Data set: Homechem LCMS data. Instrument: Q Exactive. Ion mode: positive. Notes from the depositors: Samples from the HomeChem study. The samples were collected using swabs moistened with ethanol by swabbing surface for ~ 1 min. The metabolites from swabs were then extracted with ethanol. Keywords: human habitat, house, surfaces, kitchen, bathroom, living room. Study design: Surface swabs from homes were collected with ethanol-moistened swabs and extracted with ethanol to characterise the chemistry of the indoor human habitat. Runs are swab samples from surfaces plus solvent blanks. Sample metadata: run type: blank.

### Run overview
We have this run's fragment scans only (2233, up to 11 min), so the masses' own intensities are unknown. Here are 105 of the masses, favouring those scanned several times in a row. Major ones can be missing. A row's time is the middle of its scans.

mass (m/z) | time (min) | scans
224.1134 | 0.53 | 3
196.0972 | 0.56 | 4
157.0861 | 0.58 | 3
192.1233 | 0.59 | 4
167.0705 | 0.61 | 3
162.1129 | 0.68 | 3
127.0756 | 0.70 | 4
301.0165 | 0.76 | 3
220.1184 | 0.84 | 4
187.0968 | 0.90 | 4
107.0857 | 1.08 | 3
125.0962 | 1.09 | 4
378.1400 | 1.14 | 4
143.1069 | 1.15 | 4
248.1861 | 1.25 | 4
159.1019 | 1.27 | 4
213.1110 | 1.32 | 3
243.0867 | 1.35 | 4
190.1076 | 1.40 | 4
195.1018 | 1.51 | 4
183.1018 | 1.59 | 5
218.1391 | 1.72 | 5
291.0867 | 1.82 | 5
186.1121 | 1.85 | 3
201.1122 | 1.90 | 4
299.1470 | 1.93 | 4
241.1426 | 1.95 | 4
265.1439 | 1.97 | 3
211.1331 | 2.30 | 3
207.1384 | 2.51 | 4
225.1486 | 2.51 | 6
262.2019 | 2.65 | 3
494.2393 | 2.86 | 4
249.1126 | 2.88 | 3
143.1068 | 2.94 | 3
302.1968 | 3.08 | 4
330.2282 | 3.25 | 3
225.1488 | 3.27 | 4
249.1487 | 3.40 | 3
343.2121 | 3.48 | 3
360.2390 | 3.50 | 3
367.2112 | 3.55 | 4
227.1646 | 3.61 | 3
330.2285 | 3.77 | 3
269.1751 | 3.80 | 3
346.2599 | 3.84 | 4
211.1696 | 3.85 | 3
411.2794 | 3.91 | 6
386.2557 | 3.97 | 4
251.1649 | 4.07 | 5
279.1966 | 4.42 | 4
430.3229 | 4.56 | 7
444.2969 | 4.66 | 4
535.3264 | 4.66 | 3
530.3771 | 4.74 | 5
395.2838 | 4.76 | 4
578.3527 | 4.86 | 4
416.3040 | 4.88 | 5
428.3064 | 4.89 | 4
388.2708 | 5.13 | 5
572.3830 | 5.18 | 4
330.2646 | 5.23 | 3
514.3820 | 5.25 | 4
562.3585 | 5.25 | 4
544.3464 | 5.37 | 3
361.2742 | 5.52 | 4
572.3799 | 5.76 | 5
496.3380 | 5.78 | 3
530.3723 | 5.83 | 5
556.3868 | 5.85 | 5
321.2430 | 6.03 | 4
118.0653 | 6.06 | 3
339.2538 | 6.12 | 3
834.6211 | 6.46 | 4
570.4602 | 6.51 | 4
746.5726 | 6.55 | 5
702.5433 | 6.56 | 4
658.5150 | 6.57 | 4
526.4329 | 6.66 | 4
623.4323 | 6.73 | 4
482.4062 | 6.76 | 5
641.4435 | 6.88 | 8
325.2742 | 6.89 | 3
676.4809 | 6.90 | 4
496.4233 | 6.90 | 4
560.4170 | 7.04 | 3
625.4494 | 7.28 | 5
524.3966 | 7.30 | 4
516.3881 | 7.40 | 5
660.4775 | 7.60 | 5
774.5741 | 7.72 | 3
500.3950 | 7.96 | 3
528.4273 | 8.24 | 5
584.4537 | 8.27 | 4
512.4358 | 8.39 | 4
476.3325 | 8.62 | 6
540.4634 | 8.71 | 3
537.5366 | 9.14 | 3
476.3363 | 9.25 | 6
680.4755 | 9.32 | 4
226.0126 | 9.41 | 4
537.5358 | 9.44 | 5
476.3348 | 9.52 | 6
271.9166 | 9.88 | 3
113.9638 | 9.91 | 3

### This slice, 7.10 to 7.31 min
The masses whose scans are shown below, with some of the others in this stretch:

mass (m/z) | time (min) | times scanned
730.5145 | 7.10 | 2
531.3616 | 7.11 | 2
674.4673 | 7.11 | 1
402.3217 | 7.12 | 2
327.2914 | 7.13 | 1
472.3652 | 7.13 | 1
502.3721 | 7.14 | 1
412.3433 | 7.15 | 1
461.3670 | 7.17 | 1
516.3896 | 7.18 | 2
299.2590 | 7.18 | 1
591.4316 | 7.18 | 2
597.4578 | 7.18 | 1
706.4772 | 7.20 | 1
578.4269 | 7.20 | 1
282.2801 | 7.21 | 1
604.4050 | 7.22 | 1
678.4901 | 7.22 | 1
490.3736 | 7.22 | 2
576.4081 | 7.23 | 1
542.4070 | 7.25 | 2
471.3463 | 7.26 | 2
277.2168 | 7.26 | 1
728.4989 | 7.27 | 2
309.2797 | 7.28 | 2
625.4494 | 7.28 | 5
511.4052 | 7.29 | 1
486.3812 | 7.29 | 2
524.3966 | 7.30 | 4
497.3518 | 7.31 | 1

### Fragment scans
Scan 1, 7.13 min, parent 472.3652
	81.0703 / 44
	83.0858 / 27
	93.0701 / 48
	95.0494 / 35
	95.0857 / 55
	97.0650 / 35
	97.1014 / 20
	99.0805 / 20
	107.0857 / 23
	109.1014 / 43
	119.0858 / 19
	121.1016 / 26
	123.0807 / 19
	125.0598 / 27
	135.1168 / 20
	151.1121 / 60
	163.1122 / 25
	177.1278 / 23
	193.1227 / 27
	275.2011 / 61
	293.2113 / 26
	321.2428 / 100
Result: Best ion formula, uncertain: C26H50NO6+. This ion alone may not settle the call.
Fragment ions:
81.0703 C6H9+
83.0858 C6H11+
93.0701 C7H9+
95.0494 C6H7O+
95.0857 C7H11+
97.0650 C6H9O+
97.1014 C7H13+
99.0805 C6H11O+
107.0857 C8H11+
109.1014 C8H13+
119.0858 C9H11+
125.0598 C7H9O2+
135.1168 C10H15+
151.1121 C10H15O+
163.1122 C11H15O+
177.1278 C12H17O+
193.1227 C12H17O2+

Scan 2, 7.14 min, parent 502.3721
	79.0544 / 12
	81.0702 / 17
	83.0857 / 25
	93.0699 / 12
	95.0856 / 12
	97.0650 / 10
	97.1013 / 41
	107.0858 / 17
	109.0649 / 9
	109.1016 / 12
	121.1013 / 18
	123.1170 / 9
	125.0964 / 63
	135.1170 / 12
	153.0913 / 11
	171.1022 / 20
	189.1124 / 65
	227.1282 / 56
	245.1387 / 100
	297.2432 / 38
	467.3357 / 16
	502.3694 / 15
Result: Losses from the precursor: H2O + NH3 to 467.3357. By mass alone: 171.1022 C9H15O3+, 135.1170 C10H15+, 123.1170 C9H15+, 109.1016 C8H13+, 109.0649 C7H9O+, 107.0858 C8H11+, 97.1013 C7H13+, 97.0650 C6H9O+, 95.0856 C7H11+, 93.0699 C7H9+, 83.0857 C6H11+, 81.0702 C6H9+, 79.0544 C6H7+. Formula candidates: C25H53NNaO7+ 0.09. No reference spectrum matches.

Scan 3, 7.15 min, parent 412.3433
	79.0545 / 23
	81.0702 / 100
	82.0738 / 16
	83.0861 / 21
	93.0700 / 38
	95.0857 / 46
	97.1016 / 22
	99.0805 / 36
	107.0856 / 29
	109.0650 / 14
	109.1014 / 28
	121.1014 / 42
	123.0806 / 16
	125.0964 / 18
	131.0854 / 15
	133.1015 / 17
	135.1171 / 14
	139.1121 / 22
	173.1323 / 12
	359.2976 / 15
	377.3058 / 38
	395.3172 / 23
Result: Best ion formula, uncertain: C24H46NO4+.
Fragment ions:
79.0545 C6H7+
81.0702 C6H9+
83.0861 C6H11+
93.0700 C7H9+
95.0857 C7H11+
97.1016 C7H13+
99.0805 C6H11O+
107.0856 C8H11+
109.0650 C7H9O+
109.1014 C8H13+
131.0854 C10H11+
135.1171 C10H15+
139.1121 C9H15O+
173.1323 C13H17+
377.3058 C24H41O3+ loss of H2O + NH3
395.3172 C24H43O4+ loss of NH3

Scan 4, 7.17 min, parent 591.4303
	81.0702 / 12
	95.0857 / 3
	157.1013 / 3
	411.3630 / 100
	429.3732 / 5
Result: [M+H]+ of C35H58O7; a weak lead is CCC(CCC(C)C1CCC2C3C(=O)C=C4CC(OC5OC(CO)C(O)C(O)C5O)CCC4(C)C3CCC12C)C(C)C or something close to it. Class: Steroids and steroid derivatives.
Fragment ions:
81.0702 C6H9+
411.3630 C29H47O+
429.3732 C29H49O2+

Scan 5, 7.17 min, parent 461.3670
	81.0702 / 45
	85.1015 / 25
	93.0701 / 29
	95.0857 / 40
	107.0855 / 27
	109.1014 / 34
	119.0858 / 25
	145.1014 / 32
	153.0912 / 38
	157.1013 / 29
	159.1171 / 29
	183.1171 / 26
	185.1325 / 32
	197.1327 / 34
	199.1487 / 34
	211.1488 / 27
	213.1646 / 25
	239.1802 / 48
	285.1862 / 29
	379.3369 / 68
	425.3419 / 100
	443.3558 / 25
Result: Losses from the precursor: H2O to 443.3558. By mass alone: 159.1171 C12H15+, 157.1013 C12H13+, 119.0858 C9H11+, 109.1014 C8H13+, 107.0855 C8H11+, 95.0857 C7H11+, 93.0701 C7H9+, 85.1015 C6H13+, 81.0702 C6H9+. No confident formula. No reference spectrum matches.

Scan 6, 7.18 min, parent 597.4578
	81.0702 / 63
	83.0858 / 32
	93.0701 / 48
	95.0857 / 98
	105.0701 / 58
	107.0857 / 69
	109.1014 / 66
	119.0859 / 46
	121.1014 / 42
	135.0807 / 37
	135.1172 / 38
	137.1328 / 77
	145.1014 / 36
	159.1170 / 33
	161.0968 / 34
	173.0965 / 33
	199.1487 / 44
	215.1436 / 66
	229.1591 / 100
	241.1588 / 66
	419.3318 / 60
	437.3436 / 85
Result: By mass alone: 159.1170 C12H15+, 137.1328 C10H17+, 135.1172 C10H15+, 119.0859 C9H11+, 109.1014 C8H13+, 107.0857 C8H11+, 105.0701 C8H9+, 95.0857 C7H11+, 93.0701 C7H9+, 83.0858 C6H11+, 81.0702 C6H9+. No confident formula. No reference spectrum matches.

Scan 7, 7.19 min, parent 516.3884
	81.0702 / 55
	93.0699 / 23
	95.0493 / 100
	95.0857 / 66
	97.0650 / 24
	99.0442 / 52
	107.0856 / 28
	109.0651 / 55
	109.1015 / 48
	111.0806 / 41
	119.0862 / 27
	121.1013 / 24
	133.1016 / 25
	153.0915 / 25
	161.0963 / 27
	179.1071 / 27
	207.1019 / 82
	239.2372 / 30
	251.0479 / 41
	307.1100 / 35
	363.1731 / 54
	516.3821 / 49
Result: Ion C28H54NO7+, likely [M+NH4]+ of C28H50O7; structure open.
Fragment ions:
81.0702 C6H9+
93.0699 C7H9+
95.0493 C6H7O+
95.0857 C7H11+
97.0650 C6H9O+
99.0442 C5H7O2+
107.0856 C8H11+
109.0651 C7H9O+
109.1015 C8H13+
111.0806 C7H11O+
119.0862 C9H11+
153.0915 C9H13O2+
161.0963 C11H13O+
179.1071 C11H15O2+
207.1019 C12H15O3+
239.2372 C16H31O+
Ranked candidates for C28H50O7 [M+NH4]+:
CCCCCCCCCCCCCCCC(=O)OCC1OC2(O)C(C)(C)C2(O)C2(O)C(C)(C)C12O 16%
something else 84%

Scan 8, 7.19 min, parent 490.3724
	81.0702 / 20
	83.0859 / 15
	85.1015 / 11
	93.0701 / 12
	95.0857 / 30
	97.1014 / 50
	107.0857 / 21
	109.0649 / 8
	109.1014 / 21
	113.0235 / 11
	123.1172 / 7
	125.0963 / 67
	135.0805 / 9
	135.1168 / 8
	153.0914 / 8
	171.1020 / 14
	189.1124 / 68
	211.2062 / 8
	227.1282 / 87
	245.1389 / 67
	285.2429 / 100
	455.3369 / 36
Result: Best ion formula, uncertain: C26H52NO7+.
Fragment ions:
81.0702 C6H9+
83.0859 C6H11+
85.1015 C6H13+
93.0701 C7H9+
95.0857 C7H11+
97.1014 C7H13+
107.0857 C8H11+
109.0649 C7H9O+
109.1014 C8H13+
113.0235 C5H5O3+
123.1172 C9H15+
135.1168 C10H15+
153.0914 C9H13O2+
171.1020 C9H15O3+
189.1124 C9H17O4+
211.2062 C14H27O+
227.1282 C12H19O4+
245.1389 C12H21O5+
285.2429 C17H33O3+
455.3369 C26H47O6+ loss of H2O + NH3

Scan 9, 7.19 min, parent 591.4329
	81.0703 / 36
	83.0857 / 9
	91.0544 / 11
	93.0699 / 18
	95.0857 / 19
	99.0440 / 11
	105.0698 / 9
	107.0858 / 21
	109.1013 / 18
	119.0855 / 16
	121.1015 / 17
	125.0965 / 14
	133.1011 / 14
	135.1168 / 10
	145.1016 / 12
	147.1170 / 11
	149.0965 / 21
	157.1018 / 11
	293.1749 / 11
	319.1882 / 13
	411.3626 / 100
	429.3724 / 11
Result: By mass alone: 157.1018 C12H13+, 135.1168 C10H15+, 119.0855 C9H11+, 109.1013 C8H13+, 107.0858 C8H11+, 105.0698 C8H9+, 99.0440 C5H7O2+, 95.0857 C7H11+, 93.0699 C7H9+, 91.0544 C7H7+, 83.0857 C6H11+, 81.0703 C6H9+. Formula candidates: C29H59N4O8+ 0.12. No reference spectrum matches.

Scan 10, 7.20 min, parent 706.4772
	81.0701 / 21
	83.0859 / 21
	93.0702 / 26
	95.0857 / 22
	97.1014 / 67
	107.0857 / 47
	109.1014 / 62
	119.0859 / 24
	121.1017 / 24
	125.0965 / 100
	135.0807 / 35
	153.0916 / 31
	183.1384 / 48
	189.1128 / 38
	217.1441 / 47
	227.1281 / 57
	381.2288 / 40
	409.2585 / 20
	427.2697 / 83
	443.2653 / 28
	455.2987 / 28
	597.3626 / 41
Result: Ion C36H68NO12+, likely [M+NH4]+ of C36H64O12; structure open.
Fragment ions:
81.0701 C6H9+
83.0859 C6H11+
93.0702 C7H9+
95.0857 C7H11+
97.1014 C7H13+
107.0857 C8H11+
109.1014 C8H13+
119.0859 C9H11+
153.0916 C9H13O2+
183.1384 C11H19O2+
189.1128 C9H17O4+
217.1441 C11H21O4+
227.1281 C12H19O4+
381.2288 C21H33O6+
427.2697 C23H39O7+
443.2653 C23H39O8+

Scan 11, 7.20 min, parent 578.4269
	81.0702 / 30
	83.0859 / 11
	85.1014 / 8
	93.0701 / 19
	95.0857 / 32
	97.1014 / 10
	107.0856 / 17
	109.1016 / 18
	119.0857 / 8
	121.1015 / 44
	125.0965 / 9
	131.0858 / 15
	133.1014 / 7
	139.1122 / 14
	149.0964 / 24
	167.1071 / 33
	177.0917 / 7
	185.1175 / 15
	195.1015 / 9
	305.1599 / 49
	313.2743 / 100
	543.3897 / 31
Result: Best ion formula, uncertain: C30H60NO9+. This ion alone may not settle the call.
Fragment ions:
81.0702 C6H9+
83.0859 C6H11+
85.1014 C6H13+
93.0701 C7H9+
95.0857 C7H11+
97.1014 C7H13+
107.0856 C8H11+
109.1016 C8H13+
119.0857 C9H11+
131.0858 C10H11+
139.1122 C9H15O+
167.1071 C10H15O2+
177.0917 C11H13O2+
185.1175 C10H17O3+
195.1015 C11H15O3+
305.1599 C14H25O7+
313.2743 C19H37O3+
543.3897 C30H55O8+ loss of H2O + NH3

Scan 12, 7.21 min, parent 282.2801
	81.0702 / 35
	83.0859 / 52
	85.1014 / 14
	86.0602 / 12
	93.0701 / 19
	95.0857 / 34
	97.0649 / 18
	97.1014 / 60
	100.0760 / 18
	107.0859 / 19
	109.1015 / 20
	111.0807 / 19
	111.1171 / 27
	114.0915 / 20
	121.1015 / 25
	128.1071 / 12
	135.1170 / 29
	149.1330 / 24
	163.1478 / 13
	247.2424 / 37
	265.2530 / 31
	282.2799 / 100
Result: Tentatively the lipid FA 18:1 amide (C18H35NO, [M+H]+).
Fragment ions:
81.0702 C6H9+
83.0859 C6H11+
85.1014 C6H13+
86.0602 C4H8NO+
93.0701 C7H9+
95.0857 C7H11+
97.0649 C6H9O+
97.1014 C7H13+
100.0760 C5H10NO+
107.0859 C8H11+
109.1015 C8H13+
111.0807 C7H11O+
111.1171 C8H15+
114.0915 C6H12NO+
128.1071 C7H14NO+
135.1170 C10H15+
149.1330 C11H17+
247.2424 C18H31+ loss of H2O + NH3
265.2530 C18H33O+ loss of NH3
282.2799 precursor

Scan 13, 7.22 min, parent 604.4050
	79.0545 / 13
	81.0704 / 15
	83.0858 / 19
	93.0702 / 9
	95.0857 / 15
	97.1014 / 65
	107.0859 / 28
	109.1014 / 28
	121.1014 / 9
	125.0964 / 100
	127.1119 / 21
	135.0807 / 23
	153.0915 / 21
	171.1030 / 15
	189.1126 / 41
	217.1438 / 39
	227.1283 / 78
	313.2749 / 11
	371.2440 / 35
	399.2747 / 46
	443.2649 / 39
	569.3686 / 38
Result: Ion C31H58NO10+, likely [M+NH4]+ of C31H54O10; structure open.
Fragment ions:
79.0545 C6H7+
81.0704 C6H9+
83.0858 C6H11+
93.0702 C7H9+
95.0857 C7H11+
97.1014 C7H13+
107.0859 C8H11+
109.1014 C8H13+
127.1119 C8H15O+
153.0915 C9H13O2+
189.1126 C9H17O4+
217.1438 C11H21O4+
227.1283 C12H19O4+
313.2749 C19H37O3+
371.2440 C20H35O6+
399.2747 C22H39O6+
443.2649 C23H39O8+
569.3686 C31H53O9+ loss of H2O + NH3

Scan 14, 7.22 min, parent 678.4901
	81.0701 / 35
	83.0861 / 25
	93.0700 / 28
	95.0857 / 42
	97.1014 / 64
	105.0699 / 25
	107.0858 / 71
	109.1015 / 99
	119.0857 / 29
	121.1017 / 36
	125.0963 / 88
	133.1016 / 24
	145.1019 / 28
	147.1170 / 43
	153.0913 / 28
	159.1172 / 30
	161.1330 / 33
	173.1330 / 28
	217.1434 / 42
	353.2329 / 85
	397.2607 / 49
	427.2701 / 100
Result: By mass alone: 173.1330 C13H17+, 161.1330 C12H17+, 159.1172 C12H15+, 119.0857 C9H11+, 109.1015 C8H13+, 107.0858 C8H11+, 105.0699 C8H9+, 97.1014 C7H13+, 95.0857 C7H11+, 93.0700 C7H9+, 83.0861 C6H11+, 81.0701 C6H9+. No confident formula. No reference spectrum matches.

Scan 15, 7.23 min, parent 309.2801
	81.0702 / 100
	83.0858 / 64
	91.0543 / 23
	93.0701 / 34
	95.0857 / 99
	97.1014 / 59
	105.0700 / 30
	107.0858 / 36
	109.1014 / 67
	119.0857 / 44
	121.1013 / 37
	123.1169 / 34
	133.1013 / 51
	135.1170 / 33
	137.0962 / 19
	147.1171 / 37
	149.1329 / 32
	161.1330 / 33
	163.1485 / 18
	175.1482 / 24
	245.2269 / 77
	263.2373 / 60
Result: The ion is C20H37O2+. Class: Fatty Acyls.
Fragment ions:
81.0702 C6H9+
83.0858 C6H11+
91.0543 C7H7+
93.0701 C7H9+
95.0857 C7H11+
97.1014 C7H13+
105.0700 C8H9+
107.0858 C8H11+
109.1014 C8H13+
119.0857 C9H11+
123.1169 C9H15+
135.1170 C10H15+
137.0962 C9H13O+
149.1329 C11H17+
161.1330 C12H17+
163.1485 C12H19+
245.2269 C18H29+
263.2373 C18H31O+ loss of C2H6O

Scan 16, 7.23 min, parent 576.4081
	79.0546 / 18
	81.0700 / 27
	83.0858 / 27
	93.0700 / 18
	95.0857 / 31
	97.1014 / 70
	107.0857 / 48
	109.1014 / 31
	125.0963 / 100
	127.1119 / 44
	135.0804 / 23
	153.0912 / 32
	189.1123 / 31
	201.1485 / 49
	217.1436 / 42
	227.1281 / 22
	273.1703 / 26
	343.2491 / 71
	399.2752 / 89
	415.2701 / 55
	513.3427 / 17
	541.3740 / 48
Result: Ion C30H58NO9+, likely [M+NH4]+ of C30H54O9; structure open.
Fragment ions:
79.0546 C6H7+
81.0700 C6H9+
83.0858 C6H11+
93.0700 C7H9+
95.0857 C7H11+
97.1014 C7H13+
107.0857 C8H11+
109.1014 C8H13+
127.1119 C8H15O+
153.0912 C9H13O2+
189.1123 C9H17O4+
201.1485 C11H21O3+
217.1436 C11H21O4+
227.1281 C12H19O4+
273.1703 C14H25O5+
343.2491 C19H35O5+
399.2752 C22H39O6+
415.2701 C22H39O7+
513.3427 C28H49O8+
541.3740 C30H53O8+ loss of H2O + NH3

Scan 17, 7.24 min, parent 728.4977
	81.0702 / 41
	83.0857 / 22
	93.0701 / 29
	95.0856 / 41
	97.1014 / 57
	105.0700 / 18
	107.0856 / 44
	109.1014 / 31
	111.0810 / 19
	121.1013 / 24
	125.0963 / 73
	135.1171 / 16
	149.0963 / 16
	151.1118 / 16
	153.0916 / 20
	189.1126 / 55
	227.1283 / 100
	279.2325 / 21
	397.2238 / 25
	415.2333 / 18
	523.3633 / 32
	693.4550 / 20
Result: Best ion formula, uncertain: C39H70NO11+.
Fragment ions:
81.0702 C6H9+
83.0857 C6H11+
93.0701 C7H9+
95.0856 C7H11+
97.1014 C7H13+
105.0700 C8H9+
107.0856 C8H11+
109.1014 C8H13+
111.0810 C7H11O+
135.1171 C10H15+
151.1118 C10H15O+
153.0916 C9H13O2+
189.1126 C9H17O4+
227.1283 C12H19O4+
279.2325 C18H31O2+
397.2238 C21H33O7+
415.2333 C21H35O8+
523.3633 C30H51O7+

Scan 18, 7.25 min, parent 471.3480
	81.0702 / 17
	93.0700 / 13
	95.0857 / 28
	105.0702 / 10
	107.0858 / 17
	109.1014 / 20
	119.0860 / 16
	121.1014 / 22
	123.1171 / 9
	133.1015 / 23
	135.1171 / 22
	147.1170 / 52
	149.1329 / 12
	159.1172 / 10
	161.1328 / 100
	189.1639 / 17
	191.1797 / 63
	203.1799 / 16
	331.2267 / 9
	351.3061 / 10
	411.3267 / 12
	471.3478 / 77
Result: The ion is C30H47O4+. Class: Prenol lipids.
Fragment ions:
81.0702 C6H9+
93.0700 C7H9+
95.0857 C7H11+
105.0702 C8H9+
107.0858 C8H11+
109.1014 C8H13+
119.0860 C9H11+
123.1171 C9H15+
135.1171 C10H15+
149.1329 C11H17+
159.1172 C12H15+
161.1328 C12H17+
189.1639 C14H21+
191.1797 C14H23+
203.1799 C15H23+
331.2267 C21H31O3+
351.3061 C26H39+
411.3267 C28H43O2+ loss of C2H4O2
471.3478 precursor

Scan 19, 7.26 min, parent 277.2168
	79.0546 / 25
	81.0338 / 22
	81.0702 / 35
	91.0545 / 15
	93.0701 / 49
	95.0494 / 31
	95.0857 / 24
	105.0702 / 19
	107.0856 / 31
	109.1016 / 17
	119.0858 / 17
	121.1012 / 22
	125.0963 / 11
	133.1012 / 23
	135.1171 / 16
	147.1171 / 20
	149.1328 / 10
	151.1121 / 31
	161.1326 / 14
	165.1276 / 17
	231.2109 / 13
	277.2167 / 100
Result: The ion is C18H29O2+.
Fragment ions:
79.0546 C6H7+
81.0338 C5H5O+
81.0702 C6H9+
91.0545 C7H7+
93.0701 C7H9+
95.0494 C6H7O+
95.0857 C7H11+
105.0702 C8H9+
107.0856 C8H11+
109.1016 C8H13+
119.0858 C9H11+
135.1171 C10H15+
149.1328 C11H17+
151.1121 C10H15O+
161.1326 C12H17+
165.1276 C11H17O+
231.2109 C17H27+ loss of CH2O2
277.2167 precursor

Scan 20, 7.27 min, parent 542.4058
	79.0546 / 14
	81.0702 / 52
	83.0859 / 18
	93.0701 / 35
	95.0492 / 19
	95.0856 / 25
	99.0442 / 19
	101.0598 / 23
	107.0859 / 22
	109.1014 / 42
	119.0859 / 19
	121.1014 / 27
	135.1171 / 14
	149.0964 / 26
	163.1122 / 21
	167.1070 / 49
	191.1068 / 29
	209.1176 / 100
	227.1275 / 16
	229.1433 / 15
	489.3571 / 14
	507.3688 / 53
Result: Best ion formula, uncertain: C30H56NO7+. This ion alone may not settle the call.
Fragment ions:
79.0546 C6H7+
81.0702 C6H9+
83.0859 C6H11+
93.0701 C7H9+
95.0492 C6H7O+
95.0856 C7H11+
99.0442 C5H7O2+
101.0598 C5H9O2+
107.0859 C8H11+
109.1014 C8H13+
119.0859 C9H11+
135.1171 C10H15+
163.1122 C11H15O+
167.1070 C10H15O2+
191.1068 C12H15O2+
209.1176 C12H17O3+
227.1275 C12H19O4+
229.1433 C12H21O4+
489.3571 C30H49O5+ loss of 2 H2O + NH3
507.3688 C30H51O6+ loss of H2O + NH3

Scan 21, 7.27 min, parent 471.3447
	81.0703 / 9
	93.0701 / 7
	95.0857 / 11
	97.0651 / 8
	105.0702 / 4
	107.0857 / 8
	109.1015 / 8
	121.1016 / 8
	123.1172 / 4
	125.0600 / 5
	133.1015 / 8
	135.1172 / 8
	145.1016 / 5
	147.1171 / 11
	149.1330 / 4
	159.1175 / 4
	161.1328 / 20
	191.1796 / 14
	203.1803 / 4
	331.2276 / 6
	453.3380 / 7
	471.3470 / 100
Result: Ion C30H47O4+, likely [M+H]+ of C30H46O4; structure open. Class: Prenol lipids.
Fragment ions:
81.0703 C6H9+
93.0701 C7H9+
95.0857 C7H11+
97.0651 C6H9O+
105.0702 C8H9+
107.0857 C8H11+
109.1015 C8H13+
123.1172 C9H15+
125.0600 C7H9O2+
135.1172 C10H15+
149.1330 C11H17+
159.1175 C12H15+
161.1328 C12H17+
191.1796 C14H23+
203.1803 C15H23+
331.2276 C21H31O3+
453.3380 C30H45O3+ loss of H2O
471.3470 precursor

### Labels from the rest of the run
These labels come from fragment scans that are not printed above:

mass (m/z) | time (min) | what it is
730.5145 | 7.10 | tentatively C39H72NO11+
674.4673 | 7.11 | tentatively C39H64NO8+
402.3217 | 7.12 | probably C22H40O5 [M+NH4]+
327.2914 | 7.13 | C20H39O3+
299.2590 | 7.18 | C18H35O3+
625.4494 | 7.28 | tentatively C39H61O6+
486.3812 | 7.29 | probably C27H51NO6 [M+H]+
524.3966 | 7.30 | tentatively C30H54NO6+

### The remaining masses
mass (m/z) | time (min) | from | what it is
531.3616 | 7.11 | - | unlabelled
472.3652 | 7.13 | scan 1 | tentatively C26H50NO6+
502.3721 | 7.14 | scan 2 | unlabelled
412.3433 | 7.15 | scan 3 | tentatively C24H46NO4+
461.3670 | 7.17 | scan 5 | unlabelled
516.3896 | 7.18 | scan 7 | probably C28H50O7 [M+NH4]+
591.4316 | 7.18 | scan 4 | tentatively CCC(CCC(C)C1CCC2C3C(=O)C=C4CC(OC5OC(CO)C(O)C(O)C5O)CCC4(C)C3CCC12C)C(C)C or an isomer, C35H58O7 [M+H]+
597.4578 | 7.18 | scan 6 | unlabelled
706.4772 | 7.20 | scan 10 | probably C36H64O12 [M+NH4]+
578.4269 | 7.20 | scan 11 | tentatively C30H60NO9+
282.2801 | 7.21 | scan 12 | tentatively FA 18:1 amide, C18H35NO [M+H]+, usually a lab contaminant
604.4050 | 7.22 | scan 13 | probably C31H54O10 [M+NH4]+
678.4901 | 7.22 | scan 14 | unlabelled
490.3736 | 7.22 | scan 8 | tentatively C26H52NO7+
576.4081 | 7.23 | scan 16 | probably C30H54O9 [M+NH4]+
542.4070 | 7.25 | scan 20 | tentatively C30H56NO7+
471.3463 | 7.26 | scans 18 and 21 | probably C30H46O4 [M+H]+
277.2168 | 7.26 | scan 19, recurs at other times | C18H29O2+ (perhaps background, or a peak's tail)
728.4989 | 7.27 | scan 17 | tentatively C39H70NO11+
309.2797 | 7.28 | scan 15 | C20H37O2+
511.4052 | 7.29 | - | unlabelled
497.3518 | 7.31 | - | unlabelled